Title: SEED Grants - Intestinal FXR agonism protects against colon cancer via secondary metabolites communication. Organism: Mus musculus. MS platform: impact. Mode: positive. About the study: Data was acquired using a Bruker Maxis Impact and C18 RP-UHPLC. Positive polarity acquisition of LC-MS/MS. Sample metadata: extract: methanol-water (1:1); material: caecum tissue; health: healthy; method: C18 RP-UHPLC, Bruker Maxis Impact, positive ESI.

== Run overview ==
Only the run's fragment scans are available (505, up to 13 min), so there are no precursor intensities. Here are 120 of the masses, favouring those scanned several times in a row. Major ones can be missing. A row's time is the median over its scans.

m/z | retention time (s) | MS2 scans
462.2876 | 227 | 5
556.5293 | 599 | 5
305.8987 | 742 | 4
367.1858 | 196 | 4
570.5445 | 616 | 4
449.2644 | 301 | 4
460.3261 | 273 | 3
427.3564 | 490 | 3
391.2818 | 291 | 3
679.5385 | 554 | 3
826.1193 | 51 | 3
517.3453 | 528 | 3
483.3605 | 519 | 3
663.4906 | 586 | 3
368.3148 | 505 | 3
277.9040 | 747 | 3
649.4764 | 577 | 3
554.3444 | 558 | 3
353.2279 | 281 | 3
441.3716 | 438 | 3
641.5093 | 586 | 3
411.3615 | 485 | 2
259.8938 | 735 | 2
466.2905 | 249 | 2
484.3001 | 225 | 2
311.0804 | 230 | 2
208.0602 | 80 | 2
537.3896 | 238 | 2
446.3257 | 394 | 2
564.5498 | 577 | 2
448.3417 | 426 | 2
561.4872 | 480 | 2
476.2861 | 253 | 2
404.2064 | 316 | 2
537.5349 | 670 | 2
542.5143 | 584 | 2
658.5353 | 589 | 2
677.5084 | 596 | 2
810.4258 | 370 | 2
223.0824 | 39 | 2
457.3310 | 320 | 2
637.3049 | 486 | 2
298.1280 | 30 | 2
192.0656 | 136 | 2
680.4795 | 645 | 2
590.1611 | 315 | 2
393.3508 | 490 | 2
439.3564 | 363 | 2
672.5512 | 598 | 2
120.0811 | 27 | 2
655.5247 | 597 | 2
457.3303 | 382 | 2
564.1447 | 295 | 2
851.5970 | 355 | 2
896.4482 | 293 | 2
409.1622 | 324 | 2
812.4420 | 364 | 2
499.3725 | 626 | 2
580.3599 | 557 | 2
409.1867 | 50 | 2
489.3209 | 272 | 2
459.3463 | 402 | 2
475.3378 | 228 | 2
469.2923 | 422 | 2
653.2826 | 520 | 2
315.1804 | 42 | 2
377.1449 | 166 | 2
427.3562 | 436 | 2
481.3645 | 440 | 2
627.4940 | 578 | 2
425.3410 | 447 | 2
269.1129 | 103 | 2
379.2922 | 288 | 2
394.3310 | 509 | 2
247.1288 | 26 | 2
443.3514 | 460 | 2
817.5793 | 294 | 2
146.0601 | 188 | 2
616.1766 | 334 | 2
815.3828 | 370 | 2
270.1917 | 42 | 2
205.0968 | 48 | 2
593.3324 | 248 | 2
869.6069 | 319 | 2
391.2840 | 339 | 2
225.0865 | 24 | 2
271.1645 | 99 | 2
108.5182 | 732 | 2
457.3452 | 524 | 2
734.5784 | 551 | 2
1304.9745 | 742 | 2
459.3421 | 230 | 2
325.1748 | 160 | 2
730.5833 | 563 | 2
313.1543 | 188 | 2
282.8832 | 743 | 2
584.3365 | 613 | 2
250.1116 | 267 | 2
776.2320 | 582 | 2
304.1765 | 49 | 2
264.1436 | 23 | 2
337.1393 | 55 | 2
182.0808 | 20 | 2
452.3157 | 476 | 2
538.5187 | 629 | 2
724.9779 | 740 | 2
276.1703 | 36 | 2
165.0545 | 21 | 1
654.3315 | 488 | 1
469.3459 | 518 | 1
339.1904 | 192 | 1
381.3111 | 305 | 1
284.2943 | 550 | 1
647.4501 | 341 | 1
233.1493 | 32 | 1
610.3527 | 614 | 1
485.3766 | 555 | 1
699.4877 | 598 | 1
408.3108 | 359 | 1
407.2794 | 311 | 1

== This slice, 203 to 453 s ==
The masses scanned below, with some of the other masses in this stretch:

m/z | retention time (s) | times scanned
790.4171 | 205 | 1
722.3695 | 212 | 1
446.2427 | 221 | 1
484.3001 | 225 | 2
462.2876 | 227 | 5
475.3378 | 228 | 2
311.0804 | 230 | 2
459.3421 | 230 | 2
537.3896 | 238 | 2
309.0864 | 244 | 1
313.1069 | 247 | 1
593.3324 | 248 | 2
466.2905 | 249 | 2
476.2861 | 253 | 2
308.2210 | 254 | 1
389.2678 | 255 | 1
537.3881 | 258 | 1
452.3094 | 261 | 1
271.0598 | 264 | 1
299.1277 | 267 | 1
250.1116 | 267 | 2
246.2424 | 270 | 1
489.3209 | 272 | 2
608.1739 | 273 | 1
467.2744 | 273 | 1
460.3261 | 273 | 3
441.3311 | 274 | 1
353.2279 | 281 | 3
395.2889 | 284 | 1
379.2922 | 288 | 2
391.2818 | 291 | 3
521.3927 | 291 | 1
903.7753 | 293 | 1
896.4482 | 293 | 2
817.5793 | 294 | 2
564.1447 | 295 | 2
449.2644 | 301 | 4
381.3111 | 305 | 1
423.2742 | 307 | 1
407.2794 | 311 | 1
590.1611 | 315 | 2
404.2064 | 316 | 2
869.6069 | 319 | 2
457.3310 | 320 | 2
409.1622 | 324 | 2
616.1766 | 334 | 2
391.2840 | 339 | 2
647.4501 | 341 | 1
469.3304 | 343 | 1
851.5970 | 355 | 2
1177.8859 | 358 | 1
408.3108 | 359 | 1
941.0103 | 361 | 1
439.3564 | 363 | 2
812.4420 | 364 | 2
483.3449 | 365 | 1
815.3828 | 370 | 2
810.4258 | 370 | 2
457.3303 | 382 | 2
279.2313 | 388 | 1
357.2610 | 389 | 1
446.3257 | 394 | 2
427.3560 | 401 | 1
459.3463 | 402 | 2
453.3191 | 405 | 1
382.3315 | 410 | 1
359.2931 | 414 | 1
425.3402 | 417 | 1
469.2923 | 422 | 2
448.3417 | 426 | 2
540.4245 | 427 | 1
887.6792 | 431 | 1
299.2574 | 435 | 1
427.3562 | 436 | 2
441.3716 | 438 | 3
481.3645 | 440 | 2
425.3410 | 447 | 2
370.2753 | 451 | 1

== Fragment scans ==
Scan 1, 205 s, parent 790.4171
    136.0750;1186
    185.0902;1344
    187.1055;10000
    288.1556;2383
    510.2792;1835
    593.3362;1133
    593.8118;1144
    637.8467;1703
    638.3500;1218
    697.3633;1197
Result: No confident formula. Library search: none.

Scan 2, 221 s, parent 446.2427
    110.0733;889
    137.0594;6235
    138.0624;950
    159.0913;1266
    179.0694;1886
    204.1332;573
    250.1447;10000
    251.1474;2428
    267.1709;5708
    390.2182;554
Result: Small ions: 159.0913 C10H11N2+. Tentative formulas, best first: C19H36N5O5S+, score 0.08. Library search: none.

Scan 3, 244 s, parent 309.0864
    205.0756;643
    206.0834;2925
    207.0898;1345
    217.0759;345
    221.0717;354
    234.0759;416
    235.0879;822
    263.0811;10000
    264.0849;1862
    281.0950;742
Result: Likely Flazin, O=C(O)c1cc2c([nH]c3ccccc32)c(-c2ccc(CO)o2)n1 (C17H12N2O4, [M+H]+). Class: Harmala alkaloids.
Fragment ions: 263.0811: C16H11N2O2+ loss of CH2O2; 206.0834: C14H10N2+•; 205.0756: C14H9N2+
Candidates for C17H12N2O4 [M+H]+, with the chance of each: Flazin, O=C(O)c1cc2c([nH]c3ccccc32)c(-c2ccc(CO)o2)n1 (0.81); none of these (0.19)

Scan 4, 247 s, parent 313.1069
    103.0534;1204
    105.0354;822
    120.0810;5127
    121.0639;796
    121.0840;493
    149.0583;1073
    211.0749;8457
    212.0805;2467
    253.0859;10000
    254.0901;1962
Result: Losses from the precursor: C2H4O2 to 253.0859. Small ions: 120.0810 C8H10N+, 103.0534 C8H7+. Often a marker: 120.0810 (phenylalanine immonium); isomers are possible. No confident formula. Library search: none.

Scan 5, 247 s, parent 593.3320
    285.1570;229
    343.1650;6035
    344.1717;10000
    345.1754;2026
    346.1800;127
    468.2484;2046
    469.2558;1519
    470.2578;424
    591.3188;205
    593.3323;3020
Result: Likely formula C33H44N4O6 ([M+H]+, ion C33H45N4O6+). Class: Tetrapyrroles and derivatives.
Fragment ions: 593.3323: C33H45N4O6+ precursor; 468.2484: C26H34N3O5+; 344.1717: C19H24N2O4+•; 343.1650: C19H23N2O4+
Candidates for C33H44N4O6 [M+H]+, with the chance of each: CCC1=C(C)C(Cc2[nH]c(C=C3N=C(CC4NC(=O)C(C)C4CC)C(C)=C3CCC(=O)O)c(CCC(=O)O)c2C)NC1=O (in silico) (0.16); none of these (0.84)

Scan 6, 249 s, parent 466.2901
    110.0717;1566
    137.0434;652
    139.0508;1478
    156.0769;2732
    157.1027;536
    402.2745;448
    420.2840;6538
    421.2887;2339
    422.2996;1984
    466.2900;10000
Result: Ion formula probably C24H40N3O6+.
Fragment ions: 466.2900: C24H40N3O6+ precursor; 422.2996: C23H40N3O4+ loss of CO2; 420.2840: C23H38N3O4+ loss of CH2O2; 402.2745: C23H36N3O3+ loss of CH2O2 + H2O; 156.0769: C6H10N3O2+; 139.0508: C6H7N2O2+; 110.0717: C5H8N3+

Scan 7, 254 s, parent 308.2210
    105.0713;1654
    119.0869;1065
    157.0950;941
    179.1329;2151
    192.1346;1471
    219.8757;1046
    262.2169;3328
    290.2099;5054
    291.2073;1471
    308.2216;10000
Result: Likely formula C18H29NO3 ([M+H]+, ion C18H30NO3+).

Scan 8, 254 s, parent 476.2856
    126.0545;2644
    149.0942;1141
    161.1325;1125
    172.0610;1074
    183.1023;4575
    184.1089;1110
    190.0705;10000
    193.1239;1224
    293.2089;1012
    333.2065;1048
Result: Small ions: 161.1325 C12H17+. No confident formula. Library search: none.

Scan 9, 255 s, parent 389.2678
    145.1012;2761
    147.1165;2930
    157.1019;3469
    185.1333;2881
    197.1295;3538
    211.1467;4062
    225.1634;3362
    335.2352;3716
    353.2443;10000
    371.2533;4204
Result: The ion is C24H37O4+. A better scan would help confirm this.

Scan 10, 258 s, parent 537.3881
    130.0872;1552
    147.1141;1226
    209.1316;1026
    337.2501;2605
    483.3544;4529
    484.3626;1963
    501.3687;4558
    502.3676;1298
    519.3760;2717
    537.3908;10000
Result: Tentatively Lys-CA, CC(CCC(=O)NC(CCCCN)C(=O)O)C1CCC2C3C(O)CC4CC(O)CCC4(C)C3CC(O)C12C (C30H52N2O6, [M+H]+).
Fragment ions: 537.3908: C30H53N2O6+ precursor; 519.3760: C30H51N2O5+ loss of H2O; 501.3687: C30H49N2O4+ loss of 2 H2O; 484.3626: C27H50NO6+ loss of C3H3N; 483.3544: C27H49NO6+•; 337.2501: C19H33N2O3+; 209.1316: C16H17+
Candidates for C30H52N2O6 [M+H]+, with the chance of each: Lys-CA, CC(CCC(=O)NC(CCCCN)C(=O)O)C1CCC2C3C(O)CC4CC(O)CCC4(C)C3CC(O)C12C (0.54); none of these (0.46)

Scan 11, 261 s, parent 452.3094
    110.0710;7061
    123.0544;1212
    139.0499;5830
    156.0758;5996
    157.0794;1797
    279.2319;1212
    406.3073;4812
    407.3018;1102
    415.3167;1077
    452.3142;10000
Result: Ion formula probably C24H42N3O5+.
Fragment ions: 452.3142: C24H42N3O5+ precursor; 406.3073: C23H40N3O3+ loss of CH2O2; 279.2319: C18H31O2+; 156.0758: C6H10N3O2+; 139.0499: C6H7N2O2+; 123.0544: C6H7N2O+; 110.0710: C5H8N3+

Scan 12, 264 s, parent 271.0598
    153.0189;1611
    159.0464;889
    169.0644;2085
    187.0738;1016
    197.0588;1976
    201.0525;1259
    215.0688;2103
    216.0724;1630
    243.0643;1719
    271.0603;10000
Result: The ion is C15H11O5+.

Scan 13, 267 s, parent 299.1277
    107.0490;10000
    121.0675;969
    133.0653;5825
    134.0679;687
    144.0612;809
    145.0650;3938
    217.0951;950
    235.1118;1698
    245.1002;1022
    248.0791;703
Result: Likely formula C18H18O4 ([M+H]+, ion C18H19O4+).
Fragment ions: 235.1118: C17H15O+ loss of CH2O2 + H2O; 145.0650: C10H9O+; 133.0653: C9H9O+; 107.0490: C7H7O+
Candidates for C18H18O4 [M+H]+, with the chance of each: Enterolactone, O=C1OCC(Cc2cccc(O)c2)C1Cc1cccc(O)c1 (0.28); 3,4-bis[(4-hydroxyphenyl)methyl]oxolan-2-one, O=C1OCC(Cc2ccc(O)cc2)C1Cc1ccc(O)cc1 (0.08); none of these (0.64)

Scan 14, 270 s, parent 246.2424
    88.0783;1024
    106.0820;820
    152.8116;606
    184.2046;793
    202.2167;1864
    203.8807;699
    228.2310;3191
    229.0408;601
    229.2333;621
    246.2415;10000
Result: The ion is C14H32NO2+.

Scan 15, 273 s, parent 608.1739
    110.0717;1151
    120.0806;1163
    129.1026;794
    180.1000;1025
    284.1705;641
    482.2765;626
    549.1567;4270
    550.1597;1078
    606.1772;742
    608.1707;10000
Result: Small ions: 129.1026 C6H13N2O+, 120.0806 C8H10N+. Often a marker: 120.0806 (phenylalanine immonium); isomers are possible. No confident formula. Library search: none.

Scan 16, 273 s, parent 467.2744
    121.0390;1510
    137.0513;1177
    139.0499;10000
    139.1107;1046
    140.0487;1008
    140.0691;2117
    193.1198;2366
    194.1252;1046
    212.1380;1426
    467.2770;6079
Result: Small ions: 139.0499 C6H7N2O2+. No confident formula. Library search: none.

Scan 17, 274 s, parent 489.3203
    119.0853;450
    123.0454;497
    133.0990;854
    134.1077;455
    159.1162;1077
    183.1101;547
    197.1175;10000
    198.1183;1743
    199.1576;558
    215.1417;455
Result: The ion is C29H45O6+. A better scan would help confirm this.
Fragment ions: 215.1417: C15H19O+; 197.1175: C11H17O3+; 159.1162: C12H15+; 119.0853: C9H11+
Candidates for C29H44O6 [M+H]+, with the chance of each: CC1(C)CCC2(C(=O)O)CCC3=C(CCC4C3(C)CCC3C4(C)CC(O)C(O)C3(C)C(=O)O)C2C1 (0.14); none of these (0.86)

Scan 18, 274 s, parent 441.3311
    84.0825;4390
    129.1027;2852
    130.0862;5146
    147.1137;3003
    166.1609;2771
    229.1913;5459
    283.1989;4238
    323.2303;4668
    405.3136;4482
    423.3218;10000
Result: Ion formula probably C24H45N2O5+. A better scan would help confirm this.

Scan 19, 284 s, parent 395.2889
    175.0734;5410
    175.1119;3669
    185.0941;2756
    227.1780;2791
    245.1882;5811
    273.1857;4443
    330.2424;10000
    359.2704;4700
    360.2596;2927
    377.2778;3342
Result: Ion formula probably C22H39N2O4+. The call may need more than this one scan.

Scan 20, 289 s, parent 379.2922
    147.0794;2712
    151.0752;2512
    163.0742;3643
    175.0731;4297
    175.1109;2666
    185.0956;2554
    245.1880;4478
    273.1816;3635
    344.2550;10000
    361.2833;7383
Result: Ion formula probably C22H39N2O3+.

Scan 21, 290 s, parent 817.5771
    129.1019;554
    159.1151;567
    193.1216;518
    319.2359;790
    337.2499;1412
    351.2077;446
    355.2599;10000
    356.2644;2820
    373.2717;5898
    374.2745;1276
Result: The ion is C48H81O10+. A better scan would help confirm this.

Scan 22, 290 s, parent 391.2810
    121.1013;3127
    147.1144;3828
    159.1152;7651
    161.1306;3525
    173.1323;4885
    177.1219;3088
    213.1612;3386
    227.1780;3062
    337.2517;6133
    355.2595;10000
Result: Ion formula probably C22H40NaO4+.
Fragment ions: 173.1323: C13H17+; 121.1013: C9H13+

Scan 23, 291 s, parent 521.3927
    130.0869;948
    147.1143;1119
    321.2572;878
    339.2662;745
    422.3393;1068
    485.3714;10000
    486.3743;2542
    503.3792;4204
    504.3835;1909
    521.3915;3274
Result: Likely formula C30H52N2O5 ([M+H]+, ion C30H53N2O5+). A better scan would help confirm this.
Fragment ions: 521.3915: C30H53N2O5+ precursor; 485.3714: C30H49N2O3+ loss of 2 H2O; 130.0869: C6H12NO2+
Candidates for C30H52N2O5 [M+H]+, with the chance of each: Lys-CDCA, CC(CCC(=O)NC(CCCCN)C(=O)O)C1CCC2C3C(O)CC4CC(O)CCC4(C)C3CCC12C (0.14); Lys-DCA, CC(CCC(=O)NC(CCCCN)C(=O)O)C1CCC2C3CCC4CC(O)CCC4(C)C3CC(O)C12C (0.04); CC(CCC(=O)NCCCCC(N)C(=O)O)C1CCC2C3C(O)CC4CC(O)CCC4(C)C3CCC12C (in silico) (0.04); none of these (0.78)

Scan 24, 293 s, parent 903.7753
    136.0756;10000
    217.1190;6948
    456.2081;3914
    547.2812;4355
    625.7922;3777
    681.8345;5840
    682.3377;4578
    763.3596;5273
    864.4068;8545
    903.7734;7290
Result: Small ions: 136.0756 C8H10NO+. Often a marker: 136.0756 (tyrosine immonium); isomers are possible. No confident formula. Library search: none.

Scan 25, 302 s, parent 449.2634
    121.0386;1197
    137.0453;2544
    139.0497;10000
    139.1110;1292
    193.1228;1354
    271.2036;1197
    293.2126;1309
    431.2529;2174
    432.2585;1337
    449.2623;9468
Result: Losses from the precursor: H2O to 431.2529. Small ions: 139.0497 C6H7N2O2+. No confident formula. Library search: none.

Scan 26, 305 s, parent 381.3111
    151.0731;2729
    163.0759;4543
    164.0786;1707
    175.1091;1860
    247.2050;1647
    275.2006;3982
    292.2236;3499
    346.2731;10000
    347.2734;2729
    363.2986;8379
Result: Ion formula probably C22H41N2O3+.
Fragment ions: 363.2986: C22H39N2O2+ loss of H2O; 346.2731: C22H36NO2+ loss of H2O + NH3; 247.2050: C17H27O+; 163.0759: C10H11O2+

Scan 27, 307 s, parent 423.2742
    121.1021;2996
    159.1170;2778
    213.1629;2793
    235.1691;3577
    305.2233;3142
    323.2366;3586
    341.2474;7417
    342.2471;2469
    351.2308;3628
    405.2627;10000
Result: Ion formula probably C24H39O6+.

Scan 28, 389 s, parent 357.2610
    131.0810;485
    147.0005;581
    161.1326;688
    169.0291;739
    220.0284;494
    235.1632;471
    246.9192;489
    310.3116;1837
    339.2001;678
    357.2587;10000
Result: Small ions: 161.1326 C12H17+, 131.0810 C5H11N2O2+. No confident formula. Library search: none.

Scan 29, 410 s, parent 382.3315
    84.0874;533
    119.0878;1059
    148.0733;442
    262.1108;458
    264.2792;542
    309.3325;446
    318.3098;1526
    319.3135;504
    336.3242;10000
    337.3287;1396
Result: Ion formula probably C23H44NO3+.
Fragment ions: 336.3242: C22H42NO+ loss of CH2O2

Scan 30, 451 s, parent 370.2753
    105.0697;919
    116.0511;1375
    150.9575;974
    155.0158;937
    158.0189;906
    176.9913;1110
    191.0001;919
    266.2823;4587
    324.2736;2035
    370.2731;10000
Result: Small ions: 105.0697 C8H9+. No confident formula. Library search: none.

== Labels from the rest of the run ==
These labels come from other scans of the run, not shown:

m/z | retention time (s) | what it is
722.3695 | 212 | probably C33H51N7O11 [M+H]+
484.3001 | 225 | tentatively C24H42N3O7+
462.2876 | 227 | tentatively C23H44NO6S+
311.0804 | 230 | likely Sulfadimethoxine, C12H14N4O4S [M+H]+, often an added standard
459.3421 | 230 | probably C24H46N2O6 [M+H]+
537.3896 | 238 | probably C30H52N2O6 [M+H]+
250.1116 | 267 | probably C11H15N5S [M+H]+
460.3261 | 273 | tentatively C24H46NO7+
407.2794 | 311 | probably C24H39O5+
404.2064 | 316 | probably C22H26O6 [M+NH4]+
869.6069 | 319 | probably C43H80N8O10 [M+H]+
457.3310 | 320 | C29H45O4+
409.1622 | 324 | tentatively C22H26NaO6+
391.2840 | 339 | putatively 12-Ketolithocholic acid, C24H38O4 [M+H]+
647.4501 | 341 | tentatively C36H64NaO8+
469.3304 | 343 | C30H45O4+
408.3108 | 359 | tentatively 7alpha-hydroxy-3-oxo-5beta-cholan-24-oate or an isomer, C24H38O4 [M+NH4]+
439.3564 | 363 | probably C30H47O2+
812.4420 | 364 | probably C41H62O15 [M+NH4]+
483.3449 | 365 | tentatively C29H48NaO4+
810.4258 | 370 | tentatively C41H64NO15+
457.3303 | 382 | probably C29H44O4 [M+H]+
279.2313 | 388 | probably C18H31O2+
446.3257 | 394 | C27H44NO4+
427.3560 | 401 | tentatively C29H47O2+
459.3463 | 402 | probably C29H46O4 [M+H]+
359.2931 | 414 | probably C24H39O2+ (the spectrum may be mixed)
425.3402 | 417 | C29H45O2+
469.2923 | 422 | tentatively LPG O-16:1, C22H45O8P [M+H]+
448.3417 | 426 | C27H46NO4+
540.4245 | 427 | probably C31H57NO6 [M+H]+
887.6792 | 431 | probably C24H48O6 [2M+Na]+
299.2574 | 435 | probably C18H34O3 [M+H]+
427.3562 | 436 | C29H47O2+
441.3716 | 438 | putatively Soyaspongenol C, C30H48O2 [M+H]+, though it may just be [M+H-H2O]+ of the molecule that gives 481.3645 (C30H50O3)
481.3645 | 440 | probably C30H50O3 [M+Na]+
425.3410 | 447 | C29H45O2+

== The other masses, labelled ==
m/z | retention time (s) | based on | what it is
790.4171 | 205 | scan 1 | unknown
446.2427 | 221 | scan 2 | unknown
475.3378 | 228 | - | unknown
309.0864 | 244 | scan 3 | likely Flazin, C17H12N2O4 [M+H]+
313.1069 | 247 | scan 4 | unknown
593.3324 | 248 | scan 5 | probably C33H44N4O6 [M+H]+
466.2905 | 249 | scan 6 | tentatively C24H40N3O6+
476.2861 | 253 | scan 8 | unknown
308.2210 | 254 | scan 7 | probably C18H29NO3 [M+H]+
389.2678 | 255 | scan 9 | probably C24H37O4+
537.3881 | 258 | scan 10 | tentatively Lys-CA, C30H52N2O6 [M+H]+
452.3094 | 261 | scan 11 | tentatively C24H42N3O5+
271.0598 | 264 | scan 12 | probably C15H11O5+
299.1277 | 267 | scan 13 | probably C18H18O4 [M+H]+
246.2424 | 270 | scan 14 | probably C14H32NO2+
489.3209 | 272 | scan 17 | probably C29H45O6+
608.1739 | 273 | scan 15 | unknown
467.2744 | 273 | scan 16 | unknown
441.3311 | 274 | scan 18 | tentatively C24H45N2O5+
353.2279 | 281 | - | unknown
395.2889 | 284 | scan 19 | tentatively C22H39N2O4+
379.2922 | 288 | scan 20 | tentatively C22H39N2O3+
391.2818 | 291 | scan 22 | tentatively C22H40NaO4+
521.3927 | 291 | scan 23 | probably C30H52N2O5 [M+H]+
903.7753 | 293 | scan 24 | unknown
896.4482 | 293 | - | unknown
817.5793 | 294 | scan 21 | probably C48H81O10+
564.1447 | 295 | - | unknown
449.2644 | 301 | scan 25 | unknown
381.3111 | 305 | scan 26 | tentatively C22H41N2O3+
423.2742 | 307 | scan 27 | tentatively C24H39O6+
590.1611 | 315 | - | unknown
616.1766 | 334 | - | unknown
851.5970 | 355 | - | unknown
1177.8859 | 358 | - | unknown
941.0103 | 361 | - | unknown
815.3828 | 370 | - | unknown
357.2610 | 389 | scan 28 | unknown
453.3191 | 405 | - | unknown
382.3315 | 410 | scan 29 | tentatively C23H44NO3+
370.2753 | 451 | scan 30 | unknown